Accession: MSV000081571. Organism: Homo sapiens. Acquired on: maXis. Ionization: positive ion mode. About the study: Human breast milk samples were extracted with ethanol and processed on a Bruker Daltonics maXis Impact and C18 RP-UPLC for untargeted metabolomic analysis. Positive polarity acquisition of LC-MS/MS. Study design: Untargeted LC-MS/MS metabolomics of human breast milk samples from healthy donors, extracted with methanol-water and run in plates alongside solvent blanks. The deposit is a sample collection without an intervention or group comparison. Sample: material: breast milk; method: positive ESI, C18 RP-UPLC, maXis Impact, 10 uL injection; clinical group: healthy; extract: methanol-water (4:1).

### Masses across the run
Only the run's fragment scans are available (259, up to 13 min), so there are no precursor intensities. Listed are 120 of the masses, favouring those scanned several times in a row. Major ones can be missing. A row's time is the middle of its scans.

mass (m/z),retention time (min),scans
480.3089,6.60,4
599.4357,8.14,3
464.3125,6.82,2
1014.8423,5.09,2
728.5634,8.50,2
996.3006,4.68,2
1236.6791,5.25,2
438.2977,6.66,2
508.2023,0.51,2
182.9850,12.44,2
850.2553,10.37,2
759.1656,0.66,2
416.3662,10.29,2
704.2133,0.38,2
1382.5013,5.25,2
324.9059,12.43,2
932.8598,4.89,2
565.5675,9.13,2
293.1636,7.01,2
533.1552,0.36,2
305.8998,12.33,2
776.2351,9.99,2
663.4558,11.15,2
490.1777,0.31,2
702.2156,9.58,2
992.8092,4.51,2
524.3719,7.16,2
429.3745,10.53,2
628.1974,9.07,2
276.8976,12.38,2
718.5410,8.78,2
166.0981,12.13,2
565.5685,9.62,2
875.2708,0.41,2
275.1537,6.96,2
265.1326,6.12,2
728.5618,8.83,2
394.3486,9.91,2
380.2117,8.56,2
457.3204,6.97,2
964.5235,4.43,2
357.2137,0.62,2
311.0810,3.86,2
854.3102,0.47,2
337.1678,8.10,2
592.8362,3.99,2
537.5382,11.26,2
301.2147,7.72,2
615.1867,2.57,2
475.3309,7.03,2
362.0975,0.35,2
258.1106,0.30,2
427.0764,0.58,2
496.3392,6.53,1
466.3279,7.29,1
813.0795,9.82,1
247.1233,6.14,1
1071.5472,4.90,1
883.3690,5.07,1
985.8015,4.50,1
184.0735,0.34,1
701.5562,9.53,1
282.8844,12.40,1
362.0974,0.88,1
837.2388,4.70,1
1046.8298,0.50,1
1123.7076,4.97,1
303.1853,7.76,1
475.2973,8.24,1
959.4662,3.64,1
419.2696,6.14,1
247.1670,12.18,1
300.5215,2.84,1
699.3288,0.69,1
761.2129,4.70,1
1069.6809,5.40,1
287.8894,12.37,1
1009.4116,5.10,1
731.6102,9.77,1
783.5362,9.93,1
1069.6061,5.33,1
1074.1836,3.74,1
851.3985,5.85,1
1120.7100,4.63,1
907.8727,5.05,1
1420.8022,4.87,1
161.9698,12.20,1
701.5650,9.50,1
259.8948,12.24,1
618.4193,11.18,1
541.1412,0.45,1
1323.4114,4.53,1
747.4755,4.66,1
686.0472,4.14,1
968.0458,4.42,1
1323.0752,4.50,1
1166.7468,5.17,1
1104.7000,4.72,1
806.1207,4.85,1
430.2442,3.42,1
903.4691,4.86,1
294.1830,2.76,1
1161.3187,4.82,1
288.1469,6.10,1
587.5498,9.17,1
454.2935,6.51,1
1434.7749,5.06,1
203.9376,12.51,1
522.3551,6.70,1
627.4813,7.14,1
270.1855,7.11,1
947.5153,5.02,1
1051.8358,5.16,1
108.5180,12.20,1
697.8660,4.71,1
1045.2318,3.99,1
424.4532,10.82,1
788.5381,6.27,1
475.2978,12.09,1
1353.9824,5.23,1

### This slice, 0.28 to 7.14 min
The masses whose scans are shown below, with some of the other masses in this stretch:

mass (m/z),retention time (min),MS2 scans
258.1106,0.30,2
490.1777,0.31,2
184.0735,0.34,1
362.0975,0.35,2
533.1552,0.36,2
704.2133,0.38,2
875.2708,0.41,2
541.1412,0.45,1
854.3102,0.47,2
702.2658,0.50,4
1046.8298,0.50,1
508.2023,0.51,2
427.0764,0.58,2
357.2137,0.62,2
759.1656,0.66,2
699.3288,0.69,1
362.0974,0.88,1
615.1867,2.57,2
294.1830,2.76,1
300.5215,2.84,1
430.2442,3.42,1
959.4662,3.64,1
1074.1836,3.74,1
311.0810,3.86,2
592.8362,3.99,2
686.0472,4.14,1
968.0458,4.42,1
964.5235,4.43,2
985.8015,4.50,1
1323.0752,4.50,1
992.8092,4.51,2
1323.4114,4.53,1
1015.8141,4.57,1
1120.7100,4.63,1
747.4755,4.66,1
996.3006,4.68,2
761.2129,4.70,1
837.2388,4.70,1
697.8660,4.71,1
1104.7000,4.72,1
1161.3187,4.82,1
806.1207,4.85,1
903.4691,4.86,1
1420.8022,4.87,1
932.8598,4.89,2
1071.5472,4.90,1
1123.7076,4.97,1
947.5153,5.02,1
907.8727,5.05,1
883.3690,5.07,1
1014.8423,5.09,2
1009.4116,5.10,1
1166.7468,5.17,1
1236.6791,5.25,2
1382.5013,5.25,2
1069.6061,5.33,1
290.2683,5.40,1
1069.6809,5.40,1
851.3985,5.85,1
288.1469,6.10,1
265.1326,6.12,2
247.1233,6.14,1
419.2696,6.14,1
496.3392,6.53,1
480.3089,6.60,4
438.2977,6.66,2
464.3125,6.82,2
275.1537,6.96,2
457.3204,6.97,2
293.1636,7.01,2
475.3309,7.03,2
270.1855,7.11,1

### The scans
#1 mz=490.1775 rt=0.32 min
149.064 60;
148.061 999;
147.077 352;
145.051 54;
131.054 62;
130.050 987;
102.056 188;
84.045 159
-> Likely magnesium adduct ion: MgC17H30N4O11+.

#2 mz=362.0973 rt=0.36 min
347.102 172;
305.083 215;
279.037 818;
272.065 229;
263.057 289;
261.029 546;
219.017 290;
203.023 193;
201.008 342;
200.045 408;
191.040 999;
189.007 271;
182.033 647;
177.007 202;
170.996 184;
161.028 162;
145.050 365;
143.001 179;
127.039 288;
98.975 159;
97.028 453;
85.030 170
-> Losses from the precursor: C6H10O5 to 200.045, C6H12O6 to 182.033.

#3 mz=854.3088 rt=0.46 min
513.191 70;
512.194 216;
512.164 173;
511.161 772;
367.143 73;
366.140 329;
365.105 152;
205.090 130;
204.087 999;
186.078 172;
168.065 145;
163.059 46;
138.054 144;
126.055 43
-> [M+H]+ of C32H55NO25; probably Glycan LNFP I, CC(=O)NC1C(OC2C(O)C(CO)OC(OC3C(CO)OC(O)C(O)C3O)C2O)OC(CO)C(O)C1OC1OC(CO)C(O)C(O)C1OC1OC(C)C(O)C(O)C1O or a near isomer. This scan alone may not settle the call.
Candidates for C32H55NO25 [M+H]+, with the chance of each:
  CC(=O)NC1C(OC2C(CO)OC(OC3C(CO)OC(O)C(O)C3O)C(O)C2O)OC(CO)C(OC2OC(CO)C(O)C(O)C2O)C1OC1OC(C)C(O)C(O)C1O (0.04)
  Glycan LNFP III, CC(=O)NC1C(OC2C(O)C(CO)OC(OC3C(CO)OC(O)C(O)C3O)C2O)OC(CO)C(OC2OC(CO)C(O)C(O)C2O)C1OC1OC(C)C(O)C(O)C1O (0.04)
  Glycan LNFP I, CC(=O)NC1C(OC2C(O)C(CO)OC(OC3C(CO)OC(O)C(O)C3O)C2O)OC(CO)C(O)C1OC1OC(CO)C(O)C(O)C1OC1OC(C)C(O)C(O)C1O (0.04)
  Lacto-N-fucopentaose-2, CC(=O)NC1C(OC2C(O)C(CO)OC(OC(C(O)CO)C(O)C(O)C=O)C2O)OC(CO)C(OC2OC(C)C(O)C(O)C2O)C1OC1OC(CO)C(O)C(O)C1O (0.04)
  CC(=O)NC1C(OC2C(O)C(CO)OC(OC3C(CO)OC(O)C(O)C3O)C2O)OC(CO)C(OC2OC(C)C(O)C(O)C2O)C1OC1OC(CO)C(O)C(O)C1O (0.03)
  other (0.81)
Annotated peaks:
  126.055: C6H8NO2+
  138.054: C7H8NO2+
  163.059: C6H11O5+
  168.065: C8H10NO3+
  204.087: C8H14NO5+
  365.105: C24H15NO3+•
  366.140: C14H24NO10+

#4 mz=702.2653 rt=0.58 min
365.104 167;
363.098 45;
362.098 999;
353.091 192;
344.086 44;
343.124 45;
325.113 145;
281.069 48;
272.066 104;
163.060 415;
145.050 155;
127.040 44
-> Best ion formula, uncertain: C24H48NO22+. This ion alone may not settle the call.
Annotated peaks:
  127.040: C6H7O3+
  145.050: C6H9O4+
  163.060: C6H11O5+
  325.113: C12H21O10+
  343.124: C12H23O11+
  353.091: C9H21O14+
  362.098: C18H18O8+•

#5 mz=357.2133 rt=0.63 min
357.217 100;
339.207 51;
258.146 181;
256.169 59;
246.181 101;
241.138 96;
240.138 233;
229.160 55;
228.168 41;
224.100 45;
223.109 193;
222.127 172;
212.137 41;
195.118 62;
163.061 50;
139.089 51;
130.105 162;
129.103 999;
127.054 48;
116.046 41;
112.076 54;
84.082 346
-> Best ion formula, uncertain: C16H29N4O5+. This scan alone may not settle the call.

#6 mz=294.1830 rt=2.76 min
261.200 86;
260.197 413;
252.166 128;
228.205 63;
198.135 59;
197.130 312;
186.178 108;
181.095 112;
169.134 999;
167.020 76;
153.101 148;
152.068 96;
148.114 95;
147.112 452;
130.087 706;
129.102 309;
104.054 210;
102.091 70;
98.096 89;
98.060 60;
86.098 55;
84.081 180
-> Low-mass fragments fit 169.134 C9H17N2O+, 130.087 C6H12NO2+, 102.091 C5H12NO+, 98.096 C6H12N+, 84.081 C5H10N+. Commonly read as 84.081 (lysine or pipecolate immonium), though other structures fit.

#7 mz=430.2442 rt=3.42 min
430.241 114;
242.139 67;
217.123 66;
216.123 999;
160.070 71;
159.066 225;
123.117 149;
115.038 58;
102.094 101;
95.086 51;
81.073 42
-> Likely COC(=O)CCC(=O)OCCN1C(C)(C)CC(OC(=O)CCC(=O)OC)CC1(C)C (C21H35NO8, [M+H]+).
Candidates for C21H35NO8 [M+H]+, with the chance of each:
  COC(=O)CCC(=O)OCCN1C(C)(C)CC(OC(=O)CCC(=O)OC)CC1(C)C (0.75)
  other (0.25)
Annotated peaks:
  95.086: C7H11+
  115.038: C5H7O3+ (*C(=O)CCC(=O)OC)
  123.117: C9H15+
  159.066: C7H11O4+ (*CCOC(=O)CCC(=O)OC)
  216.123: C10H18NO4+
  242.139: C12H20NO4+
  430.241: precursor

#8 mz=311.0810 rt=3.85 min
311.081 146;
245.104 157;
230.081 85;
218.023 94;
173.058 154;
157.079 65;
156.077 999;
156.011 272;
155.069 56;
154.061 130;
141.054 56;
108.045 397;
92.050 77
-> Likely Sulfadimethoxine, COc1cc(NS(=O)(=O)c2ccc(N)cc2)nc(OC)n1 (C12H14N4O4S, [M+H]+).
Candidates for C12H14N4O4S [M+H]+, with the chance of each:
  Sulfadimethoxine, COc1cc(NS(=O)(=O)c2ccc(N)cc2)nc(OC)n1 (0.78)
  sulphamoprine, COc1cc(OC)nc(NS(=O)(=O)c2ccc(N)cc2)n1 (0.09)
  Sulfadoxine, COc1ncnc(NS(=O)(=O)c2ccc(N)cc2)c1OC (0.05)
  other (0.08)
Annotated peaks:
  92.050: C6H6N+ (*c1ccc(N)cc1)
  108.045: C6H6NO+
  141.054: C7H9O3+
  154.061: C6H8N3O2+ (*Nc1cc(OC)nc(OC)n1)
  156.011: C6H6NO2S+ (*S(=O)(=O)c1ccc(N)cc1)
  156.077: C6H10N3O2+ (*Nc1cc(OC)nc(OC)n1)
  173.058: C9H7N3O+•
  218.023: C6H8N3O4S+ (*S(=O)(=O)Nc1cc(OC)nc(OC)n1)
  245.104: C12H13N4O2+ (loss of H2O2S)
  311.081: precursor

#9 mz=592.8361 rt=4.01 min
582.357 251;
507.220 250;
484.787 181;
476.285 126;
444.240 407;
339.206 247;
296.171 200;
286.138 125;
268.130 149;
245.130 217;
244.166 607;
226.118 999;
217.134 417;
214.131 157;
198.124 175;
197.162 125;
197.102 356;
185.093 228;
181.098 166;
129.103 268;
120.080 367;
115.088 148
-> Low-mass fragments fit 129.103 C6H13N2O+, 120.080 C8H10N+. Commonly read as 120.080 (phenylalanine immonium), though other structures fit.

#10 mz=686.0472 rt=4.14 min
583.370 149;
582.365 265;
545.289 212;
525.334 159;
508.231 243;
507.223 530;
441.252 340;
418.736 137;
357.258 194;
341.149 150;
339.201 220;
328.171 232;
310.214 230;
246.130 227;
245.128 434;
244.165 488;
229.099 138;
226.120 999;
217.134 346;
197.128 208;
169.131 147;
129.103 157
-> Low-mass fragments fit 129.103 C6H13N2O+.

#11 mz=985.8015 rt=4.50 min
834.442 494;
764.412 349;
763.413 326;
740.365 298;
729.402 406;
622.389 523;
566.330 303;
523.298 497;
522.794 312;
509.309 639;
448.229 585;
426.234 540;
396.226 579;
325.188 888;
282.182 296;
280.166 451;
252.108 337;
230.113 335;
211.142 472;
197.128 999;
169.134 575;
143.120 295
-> Low-mass fragments fit 169.134 C9H17N2O+.

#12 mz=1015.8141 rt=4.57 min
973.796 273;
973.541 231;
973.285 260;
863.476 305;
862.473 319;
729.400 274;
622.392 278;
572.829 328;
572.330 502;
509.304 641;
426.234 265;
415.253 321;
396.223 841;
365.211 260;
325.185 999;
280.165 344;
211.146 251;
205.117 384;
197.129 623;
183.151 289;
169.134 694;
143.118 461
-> Low-mass fragments fit 169.134 C9H17N2O+, 143.118 C7H15N2O+.

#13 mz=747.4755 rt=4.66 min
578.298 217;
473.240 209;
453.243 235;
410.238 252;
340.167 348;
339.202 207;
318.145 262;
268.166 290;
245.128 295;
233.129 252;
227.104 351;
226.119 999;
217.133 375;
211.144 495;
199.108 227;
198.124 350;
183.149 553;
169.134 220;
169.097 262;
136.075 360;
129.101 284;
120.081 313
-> Low-mass fragments fit 169.134 C9H17N2O+, 169.097 C8H13N2O2+, 120.081 C8H10N+. Commonly read as 120.081 (phenylalanine immonium), though other structures fit.

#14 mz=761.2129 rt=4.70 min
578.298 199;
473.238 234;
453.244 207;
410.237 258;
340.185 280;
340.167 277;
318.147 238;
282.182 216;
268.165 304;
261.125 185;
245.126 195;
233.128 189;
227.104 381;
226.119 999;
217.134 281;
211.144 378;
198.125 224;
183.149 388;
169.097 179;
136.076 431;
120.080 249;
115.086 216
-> Low-mass fragments fit 136.076 C8H10NO+, 120.080 C8H10N+, 115.086 C5H11N2O+. Commonly read as 136.076 (tyrosine immonium), 120.080 (phenylalanine immonium), though other structures fit.

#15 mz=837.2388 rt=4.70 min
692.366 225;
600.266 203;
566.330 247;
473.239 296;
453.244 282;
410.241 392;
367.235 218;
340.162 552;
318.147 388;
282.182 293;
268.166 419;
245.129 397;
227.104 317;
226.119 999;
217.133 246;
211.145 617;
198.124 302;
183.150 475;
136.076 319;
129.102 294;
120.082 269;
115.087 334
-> Low-mass fragments fit 136.076 C8H10NO+, 115.087 C5H11N2O+. Commonly read as 136.076 (tyrosine immonium), though other structures fit.

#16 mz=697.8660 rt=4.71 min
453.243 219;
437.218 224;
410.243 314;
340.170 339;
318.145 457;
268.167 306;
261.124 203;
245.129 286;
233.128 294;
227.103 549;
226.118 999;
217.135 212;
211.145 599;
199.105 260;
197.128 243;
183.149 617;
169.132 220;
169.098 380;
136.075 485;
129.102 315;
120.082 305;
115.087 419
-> Low-mass fragments fit 129.102 C6H13N2O+, 115.087 C5H11N2O+.

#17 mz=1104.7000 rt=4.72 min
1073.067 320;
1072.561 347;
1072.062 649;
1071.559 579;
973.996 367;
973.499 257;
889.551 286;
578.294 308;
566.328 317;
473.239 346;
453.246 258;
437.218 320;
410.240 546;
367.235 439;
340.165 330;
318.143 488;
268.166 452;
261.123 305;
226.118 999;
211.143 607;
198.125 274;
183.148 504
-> Not annotated.

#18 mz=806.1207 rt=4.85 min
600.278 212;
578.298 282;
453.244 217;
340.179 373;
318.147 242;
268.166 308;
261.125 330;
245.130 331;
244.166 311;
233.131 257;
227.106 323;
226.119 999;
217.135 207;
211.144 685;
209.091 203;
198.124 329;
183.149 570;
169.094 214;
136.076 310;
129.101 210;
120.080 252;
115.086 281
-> Low-mass fragments fit 136.076 C8H10NO+, 120.080 C8H10N+, 115.086 C5H11N2O+. Commonly read as 136.076 (tyrosine immonium), 120.080 (phenylalanine immonium), though other structures fit.

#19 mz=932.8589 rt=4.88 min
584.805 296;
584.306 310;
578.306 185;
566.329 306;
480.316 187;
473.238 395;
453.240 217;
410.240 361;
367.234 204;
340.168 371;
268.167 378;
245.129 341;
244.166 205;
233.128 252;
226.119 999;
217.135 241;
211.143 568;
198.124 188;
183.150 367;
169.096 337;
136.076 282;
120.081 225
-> Best ion formula, uncertain: C59H114NO6+. This scan alone may not settle the call.

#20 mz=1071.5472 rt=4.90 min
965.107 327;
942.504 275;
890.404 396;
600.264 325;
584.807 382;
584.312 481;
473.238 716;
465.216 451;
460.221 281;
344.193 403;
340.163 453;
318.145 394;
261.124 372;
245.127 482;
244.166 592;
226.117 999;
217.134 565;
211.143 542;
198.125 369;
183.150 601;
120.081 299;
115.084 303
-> Losses from the precursor: C5H7NO3 to 942.504. Low-mass fragments fit 120.081 C8H10N+. Commonly read as 120.081 (phenylalanine immonium), though other structures fit.

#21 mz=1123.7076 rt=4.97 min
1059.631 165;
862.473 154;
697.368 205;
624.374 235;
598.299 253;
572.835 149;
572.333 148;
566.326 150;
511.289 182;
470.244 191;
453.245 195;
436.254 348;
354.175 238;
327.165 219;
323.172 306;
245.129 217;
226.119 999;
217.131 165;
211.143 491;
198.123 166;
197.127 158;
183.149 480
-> Not annotated.

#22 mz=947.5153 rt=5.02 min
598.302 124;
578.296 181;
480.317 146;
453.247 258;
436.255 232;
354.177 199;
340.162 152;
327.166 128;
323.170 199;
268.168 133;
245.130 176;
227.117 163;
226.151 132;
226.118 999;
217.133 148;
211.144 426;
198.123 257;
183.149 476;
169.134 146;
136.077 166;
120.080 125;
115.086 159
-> Low-mass fragments fit 169.134 C9H17N2O+, 120.080 C8H10N+.

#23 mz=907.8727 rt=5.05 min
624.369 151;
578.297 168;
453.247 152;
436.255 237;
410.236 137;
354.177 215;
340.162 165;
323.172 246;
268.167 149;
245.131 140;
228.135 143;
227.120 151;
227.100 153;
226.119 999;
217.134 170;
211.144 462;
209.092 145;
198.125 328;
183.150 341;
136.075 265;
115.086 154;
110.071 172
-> Low-mass fragments fit 115.086 C5H11N2O+, 110.071 C5H8N3+. Commonly read as 110.071 (histidine immonium), though other structures fit.

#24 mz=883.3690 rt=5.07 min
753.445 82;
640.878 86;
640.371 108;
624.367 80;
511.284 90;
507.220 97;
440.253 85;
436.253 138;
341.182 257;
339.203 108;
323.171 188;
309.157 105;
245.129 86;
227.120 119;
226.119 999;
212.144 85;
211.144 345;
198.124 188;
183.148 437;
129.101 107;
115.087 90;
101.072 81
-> Low-mass fragments fit 101.072 C4H9N2O+.

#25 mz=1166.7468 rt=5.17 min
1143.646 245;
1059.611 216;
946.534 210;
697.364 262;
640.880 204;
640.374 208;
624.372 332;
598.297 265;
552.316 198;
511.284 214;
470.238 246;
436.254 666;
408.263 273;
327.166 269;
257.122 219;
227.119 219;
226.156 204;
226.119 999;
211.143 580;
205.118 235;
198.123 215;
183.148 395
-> Not annotated.

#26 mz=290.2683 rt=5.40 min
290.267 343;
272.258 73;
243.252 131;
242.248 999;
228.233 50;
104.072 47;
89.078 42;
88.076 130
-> Best ion formula, uncertain: C16H36NO3+. This scan alone may not settle the call.
Annotated peaks:
  88.076: C4H10NO+
  228.233: C14H30NO+ (loss of C2H6O2)
  242.248: C15H32NO+ (loss of CH4O2)
  272.258: C16H34NO2+ (loss of H2O)
  290.267: precursor

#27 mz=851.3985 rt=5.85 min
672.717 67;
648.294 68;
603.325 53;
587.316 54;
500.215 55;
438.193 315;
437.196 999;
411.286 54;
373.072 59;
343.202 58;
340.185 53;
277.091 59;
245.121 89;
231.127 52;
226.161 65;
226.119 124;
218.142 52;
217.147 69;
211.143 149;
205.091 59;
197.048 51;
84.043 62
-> Best ion formula, uncertain: C48H60NaO12+. This scan alone may not settle the call.
Annotated peaks:
  226.119: C12H18O4+•
  277.091: C11H17O8+
  343.202: C23H28NaO+
  411.286: C25H40NaO3+
  438.193: C31H27NaO+•

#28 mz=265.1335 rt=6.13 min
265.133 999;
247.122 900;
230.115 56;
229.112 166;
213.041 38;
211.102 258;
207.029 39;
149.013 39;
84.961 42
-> Best ion formula, uncertain: C17H17N2O+. This scan alone may not settle the call.
Annotated peaks:
  247.122: C17H15N2+ (loss of H2O)
  265.133: precursor

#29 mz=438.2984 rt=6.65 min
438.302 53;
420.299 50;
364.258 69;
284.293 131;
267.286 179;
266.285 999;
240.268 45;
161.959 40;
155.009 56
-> A weak lead: LPE O-16:1, C21H44NO6P, [M+H]+. This scan alone may not settle the call.
Annotated peaks:
  240.268: C16H34N+
  266.285: C18H36N+
  438.302: precursor

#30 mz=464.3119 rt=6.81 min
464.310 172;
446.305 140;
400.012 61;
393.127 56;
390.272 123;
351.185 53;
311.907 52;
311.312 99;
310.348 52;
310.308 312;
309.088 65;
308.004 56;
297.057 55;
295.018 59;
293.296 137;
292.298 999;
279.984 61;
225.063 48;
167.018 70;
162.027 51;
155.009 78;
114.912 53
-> A weak lead: LPE O-18:2, C23H46NO6P, [M+H]+.
Annotated peaks:
  155.009: C3H8O5P+
  292.298: C20H38N+
  310.348: C21H44N+
  446.305: C23H45NO5P+ (loss of H2O)
  464.310: precursor

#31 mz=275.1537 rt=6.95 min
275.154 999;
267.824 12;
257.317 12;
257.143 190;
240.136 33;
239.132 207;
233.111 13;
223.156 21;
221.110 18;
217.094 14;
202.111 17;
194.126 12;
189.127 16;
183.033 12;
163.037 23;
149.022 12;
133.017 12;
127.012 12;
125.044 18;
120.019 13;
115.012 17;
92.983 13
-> Losses from the precursor: H2O to 257.143, 2 H2O to 239.132.

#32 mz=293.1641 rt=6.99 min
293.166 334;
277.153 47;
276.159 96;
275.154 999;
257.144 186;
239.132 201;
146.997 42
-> Formula candidates: C19H21N2O+, score 0.77. If right, neutral C19H20N2O, [M+H]+. Losses from the precursor: H2O to 275.154.

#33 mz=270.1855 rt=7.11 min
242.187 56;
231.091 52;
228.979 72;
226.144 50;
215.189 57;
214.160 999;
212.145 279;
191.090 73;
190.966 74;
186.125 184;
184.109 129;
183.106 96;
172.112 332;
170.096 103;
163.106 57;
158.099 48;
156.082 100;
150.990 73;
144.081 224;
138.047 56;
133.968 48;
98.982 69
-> Best ion formula, uncertain: C18H24NO+. This scan alone may not settle the call.
Annotated peaks:
  144.081: C10H10N+
  156.082: C11H10N+
  170.096: C12H12N+
  172.112: C12H14N+ (loss of C6H10O)
  214.160: C15H20N+ (loss of C3H4O)

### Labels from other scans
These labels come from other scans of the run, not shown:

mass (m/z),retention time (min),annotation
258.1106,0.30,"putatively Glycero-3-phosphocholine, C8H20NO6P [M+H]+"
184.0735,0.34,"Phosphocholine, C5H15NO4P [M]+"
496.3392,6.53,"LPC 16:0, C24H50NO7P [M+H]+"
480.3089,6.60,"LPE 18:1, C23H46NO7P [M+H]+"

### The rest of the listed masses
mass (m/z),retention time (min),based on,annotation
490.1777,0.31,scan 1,probably a magnesium adduct ion
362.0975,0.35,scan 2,unknown
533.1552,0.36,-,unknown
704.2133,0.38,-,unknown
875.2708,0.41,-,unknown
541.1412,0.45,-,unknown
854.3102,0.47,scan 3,"likely Glycan LNFP I or an isomer, C32H55NO25 [M+H]+"
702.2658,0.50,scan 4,tentatively C24H48NO22+
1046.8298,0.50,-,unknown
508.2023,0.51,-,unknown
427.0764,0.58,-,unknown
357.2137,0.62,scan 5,tentatively C16H29N4O5+
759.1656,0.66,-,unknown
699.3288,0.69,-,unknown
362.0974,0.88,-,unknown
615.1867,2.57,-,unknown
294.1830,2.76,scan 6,unknown
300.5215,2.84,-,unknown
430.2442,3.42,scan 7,"likely COC(=O)CCC(=O)OCCN1C(C)(C)CC(OC(=O)CCC(=O)OC)CC1(C)C, C21H35NO8 [M+H]+, usually a lab contaminant"
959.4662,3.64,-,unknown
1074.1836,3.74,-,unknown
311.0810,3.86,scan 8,"likely Sulfadimethoxine, C12H14N4O4S [M+H]+, often an added standard"
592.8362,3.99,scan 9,unknown
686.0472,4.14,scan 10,unknown
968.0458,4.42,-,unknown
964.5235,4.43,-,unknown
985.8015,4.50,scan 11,unknown
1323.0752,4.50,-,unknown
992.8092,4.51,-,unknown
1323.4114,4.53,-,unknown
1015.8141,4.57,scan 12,unknown
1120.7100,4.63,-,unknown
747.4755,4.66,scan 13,unknown
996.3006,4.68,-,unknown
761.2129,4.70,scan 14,unknown
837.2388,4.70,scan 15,unknown
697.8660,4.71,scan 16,unknown
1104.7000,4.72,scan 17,unknown
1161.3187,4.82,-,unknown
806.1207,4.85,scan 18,unknown
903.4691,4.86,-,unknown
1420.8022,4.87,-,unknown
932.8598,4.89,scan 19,tentatively C59H114NO6+
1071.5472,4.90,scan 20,unknown
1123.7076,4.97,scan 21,unknown
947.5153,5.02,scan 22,unknown
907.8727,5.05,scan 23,unknown
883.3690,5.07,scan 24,unknown
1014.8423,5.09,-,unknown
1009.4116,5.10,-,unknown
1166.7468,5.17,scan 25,unknown
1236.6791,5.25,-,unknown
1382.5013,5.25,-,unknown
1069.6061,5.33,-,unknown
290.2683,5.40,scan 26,tentatively C16H36NO3+
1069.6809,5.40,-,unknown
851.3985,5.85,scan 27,tentatively C48H60NaO12+
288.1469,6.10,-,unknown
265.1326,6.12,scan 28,tentatively C17H17N2O+
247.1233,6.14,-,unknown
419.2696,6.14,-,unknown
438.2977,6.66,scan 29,"tentatively LPE O-16:1, C21H44NO6P [M+H]+"
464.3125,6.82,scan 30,"tentatively LPE O-18:2, C23H46NO6P [M+H]+"
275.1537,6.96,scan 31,unknown
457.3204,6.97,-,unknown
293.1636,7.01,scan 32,unknown
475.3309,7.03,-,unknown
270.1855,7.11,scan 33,tentatively C18H24NO+